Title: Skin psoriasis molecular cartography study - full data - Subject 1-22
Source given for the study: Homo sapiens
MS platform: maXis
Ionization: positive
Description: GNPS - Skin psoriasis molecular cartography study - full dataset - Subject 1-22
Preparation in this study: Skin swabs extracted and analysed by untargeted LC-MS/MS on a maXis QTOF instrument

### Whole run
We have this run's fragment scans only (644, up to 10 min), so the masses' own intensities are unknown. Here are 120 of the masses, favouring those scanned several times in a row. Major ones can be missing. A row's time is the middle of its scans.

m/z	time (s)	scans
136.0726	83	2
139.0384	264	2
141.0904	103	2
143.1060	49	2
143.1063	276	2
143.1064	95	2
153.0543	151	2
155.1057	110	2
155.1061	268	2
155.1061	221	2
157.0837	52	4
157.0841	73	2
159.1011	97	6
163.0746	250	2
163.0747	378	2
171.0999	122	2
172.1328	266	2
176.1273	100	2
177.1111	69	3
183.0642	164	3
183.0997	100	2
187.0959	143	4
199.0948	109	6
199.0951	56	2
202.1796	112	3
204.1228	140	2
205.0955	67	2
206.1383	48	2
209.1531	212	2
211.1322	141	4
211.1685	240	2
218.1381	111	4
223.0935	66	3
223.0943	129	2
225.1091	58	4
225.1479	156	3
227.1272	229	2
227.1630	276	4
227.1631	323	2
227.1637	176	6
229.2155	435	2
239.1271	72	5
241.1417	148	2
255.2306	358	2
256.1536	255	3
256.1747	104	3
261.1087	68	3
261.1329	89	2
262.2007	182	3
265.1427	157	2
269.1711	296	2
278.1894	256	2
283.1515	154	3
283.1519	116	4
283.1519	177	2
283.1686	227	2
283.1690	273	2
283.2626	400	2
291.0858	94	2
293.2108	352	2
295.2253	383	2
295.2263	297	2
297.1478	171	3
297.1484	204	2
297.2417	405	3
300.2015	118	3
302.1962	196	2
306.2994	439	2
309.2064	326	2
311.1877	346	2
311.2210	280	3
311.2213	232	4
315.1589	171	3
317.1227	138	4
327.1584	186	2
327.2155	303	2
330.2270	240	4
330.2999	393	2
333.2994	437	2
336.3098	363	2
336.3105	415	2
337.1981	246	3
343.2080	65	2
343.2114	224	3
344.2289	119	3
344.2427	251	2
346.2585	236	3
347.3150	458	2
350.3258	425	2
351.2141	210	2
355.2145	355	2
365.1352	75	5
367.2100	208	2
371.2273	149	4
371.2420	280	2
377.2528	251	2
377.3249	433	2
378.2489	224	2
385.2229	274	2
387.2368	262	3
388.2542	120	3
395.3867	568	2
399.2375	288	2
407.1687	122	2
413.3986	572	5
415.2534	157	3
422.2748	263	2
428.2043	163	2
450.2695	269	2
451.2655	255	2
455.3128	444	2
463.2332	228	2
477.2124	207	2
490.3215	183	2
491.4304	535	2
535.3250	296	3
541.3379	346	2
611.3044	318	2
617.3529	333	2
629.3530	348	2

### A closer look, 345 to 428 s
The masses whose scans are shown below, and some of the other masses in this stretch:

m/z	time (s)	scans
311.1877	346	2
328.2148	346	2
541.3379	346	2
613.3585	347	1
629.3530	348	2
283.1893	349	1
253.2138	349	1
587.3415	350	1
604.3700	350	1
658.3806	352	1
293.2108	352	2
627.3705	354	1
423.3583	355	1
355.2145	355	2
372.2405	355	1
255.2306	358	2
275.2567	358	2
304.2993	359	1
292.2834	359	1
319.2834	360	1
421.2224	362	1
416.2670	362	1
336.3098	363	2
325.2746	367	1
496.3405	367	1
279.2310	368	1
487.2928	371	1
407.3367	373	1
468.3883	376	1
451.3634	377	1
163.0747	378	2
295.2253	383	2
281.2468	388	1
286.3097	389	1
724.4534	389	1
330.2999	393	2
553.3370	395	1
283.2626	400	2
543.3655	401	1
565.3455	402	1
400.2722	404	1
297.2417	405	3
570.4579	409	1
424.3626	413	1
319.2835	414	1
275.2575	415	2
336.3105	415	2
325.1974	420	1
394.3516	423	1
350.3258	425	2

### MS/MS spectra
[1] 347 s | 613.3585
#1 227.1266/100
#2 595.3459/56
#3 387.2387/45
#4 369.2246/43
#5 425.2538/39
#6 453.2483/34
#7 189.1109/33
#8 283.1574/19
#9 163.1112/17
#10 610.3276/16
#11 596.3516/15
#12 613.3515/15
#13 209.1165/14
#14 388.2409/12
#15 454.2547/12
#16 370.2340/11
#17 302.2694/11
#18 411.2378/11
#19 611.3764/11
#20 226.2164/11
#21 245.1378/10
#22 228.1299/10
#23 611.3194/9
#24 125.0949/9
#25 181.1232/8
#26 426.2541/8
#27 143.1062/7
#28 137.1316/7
Neutral losses: H2O to 595.3459. Small ions: 137.1316 C10H17+. Formula candidates: C33H49N4O7+, score 0.10. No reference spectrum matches.

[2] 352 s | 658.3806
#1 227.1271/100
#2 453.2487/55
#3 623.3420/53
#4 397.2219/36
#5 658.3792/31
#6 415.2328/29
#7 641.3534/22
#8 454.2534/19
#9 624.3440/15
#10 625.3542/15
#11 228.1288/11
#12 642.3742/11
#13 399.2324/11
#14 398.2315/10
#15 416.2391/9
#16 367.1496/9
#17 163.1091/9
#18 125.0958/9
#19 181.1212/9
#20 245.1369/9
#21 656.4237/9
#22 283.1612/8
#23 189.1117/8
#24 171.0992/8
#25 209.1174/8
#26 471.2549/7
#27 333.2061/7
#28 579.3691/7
Assigned ions: 623.3420 C33H51O11+, 453.2487 C24H37O8+, 227.1271 C12H19O4+. Likely formula C33H52O12 ([M+NH4]+, ion C33H56NO12+). Confidence 0.90.

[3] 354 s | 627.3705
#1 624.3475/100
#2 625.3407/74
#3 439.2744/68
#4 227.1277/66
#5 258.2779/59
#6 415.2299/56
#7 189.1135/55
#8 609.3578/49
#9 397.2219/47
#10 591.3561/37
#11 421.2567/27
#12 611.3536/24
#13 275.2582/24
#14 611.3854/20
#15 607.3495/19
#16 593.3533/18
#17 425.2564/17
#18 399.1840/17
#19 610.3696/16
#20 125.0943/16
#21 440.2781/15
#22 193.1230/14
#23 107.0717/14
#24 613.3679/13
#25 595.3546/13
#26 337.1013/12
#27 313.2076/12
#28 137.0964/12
Neutral losses: H2O to 609.3578. Small ions: 137.0964 C9H13O+. No confident formula. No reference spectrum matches.

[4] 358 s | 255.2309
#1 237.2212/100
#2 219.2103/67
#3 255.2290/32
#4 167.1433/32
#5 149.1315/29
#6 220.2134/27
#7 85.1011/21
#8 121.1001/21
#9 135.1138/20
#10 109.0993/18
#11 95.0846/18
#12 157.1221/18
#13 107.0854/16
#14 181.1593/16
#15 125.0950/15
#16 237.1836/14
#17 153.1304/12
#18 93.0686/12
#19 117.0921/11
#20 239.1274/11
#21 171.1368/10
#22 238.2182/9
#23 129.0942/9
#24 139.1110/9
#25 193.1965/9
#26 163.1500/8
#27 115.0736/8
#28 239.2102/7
Ion formula C16H31O2+; adduct and structure open. Confidence 1.00.

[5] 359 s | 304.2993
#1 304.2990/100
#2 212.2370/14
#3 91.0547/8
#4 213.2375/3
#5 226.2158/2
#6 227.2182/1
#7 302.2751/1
Fragment formulas: 212.2370 C14H30N+, 91.0547 C7H7+. Benzododecinium, CCCCCCCCCCCC[N+](C)(C)Cc1ccccc1 or a close isomer (C21H38N, [M]+). Confidence 0.95. Likely class: Benzene and substituted derivatives.

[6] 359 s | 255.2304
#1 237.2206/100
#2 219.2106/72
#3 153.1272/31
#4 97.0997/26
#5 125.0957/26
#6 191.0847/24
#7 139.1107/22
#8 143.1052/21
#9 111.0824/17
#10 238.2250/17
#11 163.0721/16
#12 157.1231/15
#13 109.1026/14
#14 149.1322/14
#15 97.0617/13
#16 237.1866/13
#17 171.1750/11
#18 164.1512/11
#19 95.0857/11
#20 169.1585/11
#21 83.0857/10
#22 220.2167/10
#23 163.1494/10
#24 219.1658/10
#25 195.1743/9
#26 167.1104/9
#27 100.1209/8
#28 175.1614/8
Fragment formulas: 237.2206 C16H29O+, 219.2106 C16H27+, 153.1272 C10H17O+. Ion formula C16H31O2+; adduct and structure open. Confidence 0.96.

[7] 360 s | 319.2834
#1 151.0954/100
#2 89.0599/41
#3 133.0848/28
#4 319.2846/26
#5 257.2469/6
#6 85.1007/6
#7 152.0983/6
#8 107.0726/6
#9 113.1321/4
Assigned product ions: 257.2469 C16H33O2+, 151.0954 C6H15O4+, 85.1007 C6H13+. Ion formula C18H39O4+; adduct and structure open. Confidence 0.99. Likely class: Organooxygen compounds.

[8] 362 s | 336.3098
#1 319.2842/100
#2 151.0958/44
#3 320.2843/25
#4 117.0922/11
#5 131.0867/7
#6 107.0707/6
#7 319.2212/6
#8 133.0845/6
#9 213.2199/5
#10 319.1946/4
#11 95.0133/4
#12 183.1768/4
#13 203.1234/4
Neutral losses: NH3 to 319.2842. [M+NH4]+ of C18H38O4; probably Triethylene Glycol Monododecyl Ether, CCCCCCCCCCCCOCCOCCOCCO or a near isomer. Confidence 0.75. Likely class: Organooxygen compounds. This scan alone may not settle the call.

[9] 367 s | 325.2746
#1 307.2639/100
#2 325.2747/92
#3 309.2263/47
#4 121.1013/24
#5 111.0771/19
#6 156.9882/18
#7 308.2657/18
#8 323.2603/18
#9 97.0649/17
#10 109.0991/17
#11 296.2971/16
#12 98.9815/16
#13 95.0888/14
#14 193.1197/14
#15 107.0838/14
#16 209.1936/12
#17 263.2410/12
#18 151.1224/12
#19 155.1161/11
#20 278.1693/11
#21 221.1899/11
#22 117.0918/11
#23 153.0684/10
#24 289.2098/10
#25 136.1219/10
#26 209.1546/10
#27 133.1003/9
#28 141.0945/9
Neutral losses: H2O to 307.2639. Peaks explained: 307.2639 C20H35O2+, 121.1013 C9H13+. Tentative composition C20H37O3+.

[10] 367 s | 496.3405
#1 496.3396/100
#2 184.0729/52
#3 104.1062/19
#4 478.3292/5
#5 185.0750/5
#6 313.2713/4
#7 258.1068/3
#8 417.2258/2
Fragment formulas: 478.3292 C24H49NO6P+, 184.0729 C5H15NO4P+, 104.1062 C5H14NO+. lysophosphatidylcholine; LPC 16:0; C24H50NO7P; [M+H]+.

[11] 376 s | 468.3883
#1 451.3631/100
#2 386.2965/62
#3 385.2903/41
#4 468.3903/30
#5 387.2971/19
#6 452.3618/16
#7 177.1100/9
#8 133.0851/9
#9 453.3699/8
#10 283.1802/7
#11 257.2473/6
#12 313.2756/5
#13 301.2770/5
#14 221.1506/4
Neutral losses: NH3 to 451.3631. Fragments: 451.3631 C24H51O7+, 257.2473 C16H33O2+. Tentatively Hexaethylene glycol monododecyl ether, CCCCCCCCCCCCOCCOCCOCCOCCOCCOCCO or a related isomer (C24H50O7, [M+NH4]+).

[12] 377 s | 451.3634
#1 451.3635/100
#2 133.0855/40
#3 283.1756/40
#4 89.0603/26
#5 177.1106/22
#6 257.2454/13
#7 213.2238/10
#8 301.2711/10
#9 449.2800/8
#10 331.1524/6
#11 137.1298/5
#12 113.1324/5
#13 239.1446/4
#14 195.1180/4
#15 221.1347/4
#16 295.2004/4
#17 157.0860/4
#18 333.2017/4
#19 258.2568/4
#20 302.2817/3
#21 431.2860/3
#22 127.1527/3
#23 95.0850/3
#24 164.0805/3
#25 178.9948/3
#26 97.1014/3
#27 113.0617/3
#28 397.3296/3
Elutes with scan 11, and together they fit one molecule, C24H50O7, as [M+NH4]+ there and [M+H]+ here. So this ion is probably C24H51O7+.
Candidates for C24H50O7 [M+H]+, with the chance of each: Hexaethylene glycol monododecyl ether, CCCCCCCCCCCCOCCOCCOCCOCCOCCOCCO, p=0.46 | not listed, p=0.54

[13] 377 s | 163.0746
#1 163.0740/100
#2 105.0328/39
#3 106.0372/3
Ion formula C10H11O2+; adduct and structure open. Confidence 1.00.
Candidates, with the chance of each: Allyl benzoate, C=CCOC(=O)c1ccccc1 as [M+H]+, p=0.25 | Benzoylacetone, CC(=O)CC(=O)c1ccccc1 as [M+H]+, p=0.11 | 3-hydroxypropyl benzoate, O=C(OCCCO)c1ccccc1 as [M+H-H2O]+, p=0.06 | not listed, p=0.58

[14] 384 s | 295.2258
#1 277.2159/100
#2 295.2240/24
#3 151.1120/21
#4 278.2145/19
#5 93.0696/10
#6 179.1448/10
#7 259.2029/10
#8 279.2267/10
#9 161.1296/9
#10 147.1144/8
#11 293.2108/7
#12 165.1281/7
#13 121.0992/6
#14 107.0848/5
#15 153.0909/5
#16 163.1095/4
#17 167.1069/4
Peaks explained: 277.2159 C18H29O2+, 151.1120 C10H15O+, 93.0696 C7H9+. Likely formula C18H30O3 ([M+H]+, ion C18H31O3+). Confidence 0.88.

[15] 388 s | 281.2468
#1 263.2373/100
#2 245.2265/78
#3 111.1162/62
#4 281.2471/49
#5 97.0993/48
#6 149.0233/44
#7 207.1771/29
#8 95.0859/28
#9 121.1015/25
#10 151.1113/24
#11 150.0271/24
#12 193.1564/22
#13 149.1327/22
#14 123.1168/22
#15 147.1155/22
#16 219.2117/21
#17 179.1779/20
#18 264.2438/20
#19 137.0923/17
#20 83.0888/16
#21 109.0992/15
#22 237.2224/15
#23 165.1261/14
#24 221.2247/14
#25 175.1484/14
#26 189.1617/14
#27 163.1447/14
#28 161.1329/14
Assigned ions: 263.2373 C18H31O+, 245.2265 C18H29+, 111.1162 C8H15+. Ion formula C18H33O2+; adduct and structure open. Confidence 1.00. Likely class: Fatty Acyls.

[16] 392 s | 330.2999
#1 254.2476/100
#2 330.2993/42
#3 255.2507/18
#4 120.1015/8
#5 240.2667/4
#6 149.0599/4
Assigned ions: 254.2476 C16H32NO+, 240.2667 C16H34N+, 120.1015 C5H14NO2+. Likely formula C19H39NO3 ([M+H]+, ion C19H40NO3+). Confidence 0.99. Likely class: Fatty Acyls.

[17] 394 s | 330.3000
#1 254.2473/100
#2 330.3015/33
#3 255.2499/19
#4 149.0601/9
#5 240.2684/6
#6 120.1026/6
Likely formula C19H39NO3 ([M+H]+, ion C19H40NO3+). Confidence 0.98. Likely class: Fatty Acyls.

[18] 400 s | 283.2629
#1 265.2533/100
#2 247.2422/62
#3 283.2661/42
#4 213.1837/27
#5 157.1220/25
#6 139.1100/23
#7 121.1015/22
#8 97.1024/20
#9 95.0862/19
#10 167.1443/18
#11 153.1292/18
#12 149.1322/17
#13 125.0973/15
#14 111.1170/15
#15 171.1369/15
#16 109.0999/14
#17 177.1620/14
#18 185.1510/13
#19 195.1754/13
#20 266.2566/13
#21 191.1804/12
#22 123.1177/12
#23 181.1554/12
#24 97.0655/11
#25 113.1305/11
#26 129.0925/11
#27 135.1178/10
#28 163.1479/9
Fragments: 265.2533 C18H33O+, 247.2422 C18H31+, 213.1837 C13H25O2+. Ion formula C18H35O2+; adduct and structure open. Confidence 1.00.

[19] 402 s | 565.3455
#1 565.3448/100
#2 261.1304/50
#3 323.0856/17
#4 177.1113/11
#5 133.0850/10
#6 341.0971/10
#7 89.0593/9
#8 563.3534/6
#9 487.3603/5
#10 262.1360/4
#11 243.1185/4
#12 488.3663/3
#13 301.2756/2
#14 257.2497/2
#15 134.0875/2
Small ions: 89.0593 C4H9O2+. Possible markers: 89.0593 (polyethylene glycol unit). Formula candidates: C28H50N2NaO8+, score 0.11. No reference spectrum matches.

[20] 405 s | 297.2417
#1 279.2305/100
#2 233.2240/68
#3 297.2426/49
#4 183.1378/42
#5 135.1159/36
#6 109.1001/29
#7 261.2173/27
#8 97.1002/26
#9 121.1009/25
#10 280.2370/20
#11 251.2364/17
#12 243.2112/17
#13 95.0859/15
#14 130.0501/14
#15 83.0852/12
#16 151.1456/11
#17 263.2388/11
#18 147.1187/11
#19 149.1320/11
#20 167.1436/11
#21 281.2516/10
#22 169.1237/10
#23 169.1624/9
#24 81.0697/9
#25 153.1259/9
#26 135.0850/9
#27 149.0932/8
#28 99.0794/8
Fragments: 279.2305 C18H31O2+, 233.2240 C17H29+, 183.1378 C11H19O2+, 135.1159 C10H15+, 109.1001 C8H13+, 97.1002 C7H13+. Ion formula C18H33O3+; adduct and structure open. Confidence 1.00.

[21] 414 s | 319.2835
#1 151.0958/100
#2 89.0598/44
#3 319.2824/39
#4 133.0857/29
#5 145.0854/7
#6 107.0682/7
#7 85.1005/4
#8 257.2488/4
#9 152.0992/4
Peaks explained: 151.0958 C6H15O4+, 145.0854 C7H13O3+. Ion formula C18H39O4+; adduct and structure open. Confidence 0.99. Likely class: Organooxygen compounds.

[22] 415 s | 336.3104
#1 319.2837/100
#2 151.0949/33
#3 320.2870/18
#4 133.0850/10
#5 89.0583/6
Neutral losses: NH3 to 319.2837. Assigned ions: 319.2837 C18H39O4+, 151.0949 C6H15O4+. [M+NH4]+ of C18H38O4; probably Triethylene Glycol Monododecyl Ether, CCCCCCCCCCCCOCCOCCOCCO or a near isomer. Confidence 0.81. Likely class: Organooxygen compounds.

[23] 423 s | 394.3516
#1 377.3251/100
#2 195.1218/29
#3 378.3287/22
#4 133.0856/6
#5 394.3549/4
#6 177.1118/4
Assigned product ions: 377.3251 C21H45O5+, 195.1218 C8H19O5+. Likely formula C21H44O5 ([M+NH4]+, ion C21H48NO5+). Confidence 0.91. Likely class: Organooxygen compounds.
Candidates for C21H44O5 [M+NH4]+, with the chance of each: 2-[2-[2-(2-tridecoxyethoxy)ethoxy]ethoxy]ethanol, CCCCCCCCCCCCCOCCOCCOCCOCCO, p=0.26 | 2-[2-[2-[2-(11-methyldodecoxy)ethoxy]ethoxy]ethoxy]ethanol, CC(C)CCCCCCCCCCOCCOCCOCCOCCO, p=0.03 | not listed, p=0.71

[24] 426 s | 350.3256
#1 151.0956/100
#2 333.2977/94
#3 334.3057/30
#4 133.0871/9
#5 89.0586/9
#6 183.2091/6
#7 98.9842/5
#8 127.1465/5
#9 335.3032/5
Assigned ions: 333.2977 C19H41O4+, 183.2091 C13H27+, 151.0956 C6H15O4+. Likely formula C19H40O4 ([M+NH4]+, ion C19H44NO4+). Confidence 0.97. Likely class: Organooxygen compounds.
Candidates for C19H40O4 [M+NH4]+, with the chance of each: 2-[2-(2-tridecoxyethoxy)ethoxy]ethanol, CCCCCCCCCCCCCOCCOCCOCCO, p=0.50 | 2-[2-[2-(11-methyldodecoxy)ethoxy]ethoxy]ethanol, CC(C)CCCCCCCCCCOCCOCCOCCO, p=0.08 | not listed, p=0.42

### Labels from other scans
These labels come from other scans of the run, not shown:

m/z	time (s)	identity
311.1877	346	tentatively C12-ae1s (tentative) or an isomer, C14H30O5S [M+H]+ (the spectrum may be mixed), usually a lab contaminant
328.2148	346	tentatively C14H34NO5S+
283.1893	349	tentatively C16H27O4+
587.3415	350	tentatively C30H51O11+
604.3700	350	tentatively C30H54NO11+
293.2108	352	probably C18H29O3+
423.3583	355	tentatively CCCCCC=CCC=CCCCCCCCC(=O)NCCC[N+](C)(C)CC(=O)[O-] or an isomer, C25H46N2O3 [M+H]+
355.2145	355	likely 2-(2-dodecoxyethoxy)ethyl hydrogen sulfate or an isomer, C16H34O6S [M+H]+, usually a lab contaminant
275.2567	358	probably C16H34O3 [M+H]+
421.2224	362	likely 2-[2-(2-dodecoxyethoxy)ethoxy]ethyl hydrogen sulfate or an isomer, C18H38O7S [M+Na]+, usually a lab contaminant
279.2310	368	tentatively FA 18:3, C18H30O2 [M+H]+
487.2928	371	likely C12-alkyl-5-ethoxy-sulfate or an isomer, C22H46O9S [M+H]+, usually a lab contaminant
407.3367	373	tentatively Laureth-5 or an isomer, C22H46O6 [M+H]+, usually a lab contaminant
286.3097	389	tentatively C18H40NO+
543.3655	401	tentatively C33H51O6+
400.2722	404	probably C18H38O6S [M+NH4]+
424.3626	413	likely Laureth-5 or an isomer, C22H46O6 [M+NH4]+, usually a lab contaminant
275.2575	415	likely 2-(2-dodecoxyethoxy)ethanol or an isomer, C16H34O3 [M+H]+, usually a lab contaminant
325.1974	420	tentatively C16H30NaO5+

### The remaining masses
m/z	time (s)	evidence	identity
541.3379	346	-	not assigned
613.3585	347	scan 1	not assigned
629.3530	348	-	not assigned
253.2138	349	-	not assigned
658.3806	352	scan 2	probably C33H52O12 [M+NH4]+
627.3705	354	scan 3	not assigned
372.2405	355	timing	probably [M+NH4]+ of the molecule that gives 355.2145 (likely 2-(2-dodecoxyethoxy)ethyl hydrogen sulfate or an isomer), usually a lab contaminant
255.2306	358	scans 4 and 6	C16H31O2+
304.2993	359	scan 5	Benzododecinium or an isomer, C21H38N [M]+, usually a lab contaminant
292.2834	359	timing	probably [M+NH4]+ of the molecule that gives 275.2567 (C16H34O3)
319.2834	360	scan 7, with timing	probably [M+H]+ of the molecule that gives 336.3098 (likely Triethylene Glycol Monododecyl Ether or an isomer), usually a lab contaminant
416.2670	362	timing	probably [M+NH4]+ of the molecule that gives 421.2224 (C18H38O7S), usually a lab contaminant
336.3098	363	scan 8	likely Triethylene Glycol Monododecyl Ether or an isomer, C18H38O4 [M+NH4]+, usually a lab contaminant
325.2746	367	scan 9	tentatively C20H37O3+
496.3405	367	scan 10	LPC 16:0, C24H50NO7P [M+H]+
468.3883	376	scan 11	tentatively Hexaethylene glycol monododecyl ether or an isomer, C24H50O7 [M+NH4]+, usually a lab contaminant
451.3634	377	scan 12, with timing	probably [M+H]+ of the molecule that gives 468.3883 (tentatively Hexaethylene glycol monododecyl ether or an isomer), usually a lab contaminant
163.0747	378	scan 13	C10H11O2+
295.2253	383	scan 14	probably C18H30O3 [M+H]+
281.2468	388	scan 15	C18H33O2+
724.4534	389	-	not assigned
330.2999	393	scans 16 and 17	probably C19H39NO3 [M+H]+
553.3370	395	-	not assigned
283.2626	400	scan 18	C18H35O2+
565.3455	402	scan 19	not assigned
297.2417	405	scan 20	C18H33O3+
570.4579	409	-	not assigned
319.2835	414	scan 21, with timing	probably [M+H]+ of the molecule that gives 336.3105 (likely Triethylene Glycol Monododecyl Ether or an isomer), usually a lab contaminant
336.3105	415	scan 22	likely Triethylene Glycol Monododecyl Ether or an isomer, C18H38O4 [M+NH4]+, usually a lab contaminant
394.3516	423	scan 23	probably C21H44O5 [M+NH4]+
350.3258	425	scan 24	probably C19H40O4 [M+NH4]+

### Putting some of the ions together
- At 355 s, 2 masses probably come from one molecule, likely 2-(2-dodecoxyethoxy)ethyl hydrogen sulfate or an isomer (C16H34O6S), usually a lab contaminant: 355.2145 [M+H]+ and 372.2405 [M+NH4]+.
- At 358 s, 2 masses probably come from one molecule, C16H34O3: 275.2567 [M+H]+ and 292.2834 [M+NH4]+.
- At 362 s, 2 masses probably come from one molecule, likely 2-[2-(2-dodecoxyethoxy)ethoxy]ethyl hydrogen sulfate or an isomer (C18H38O7S), usually a lab contaminant: 421.2224 [M+Na]+ and 416.2670 [M+NH4]+.
- At 363 s, 2 masses probably come from one molecule, likely Triethylene Glycol Monododecyl Ether or an isomer (C18H38O4), usually a lab contaminant: 336.3098 [M+NH4]+ and 319.2834 [M+H]+.
- At 376 s, 2 masses probably come from one molecule, tentatively Hexaethylene glycol monododecyl ether or an isomer (C24H50O7), usually a lab contaminant: 468.3883 [M+NH4]+ and 451.3634 [M+H]+.
- At 415 s, 2 masses probably come from one molecule, likely Triethylene Glycol Monododecyl Ether or an isomer (C18H38O4), usually a lab contaminant: 336.3105 [M+NH4]+ and 319.2835 [M+H]+.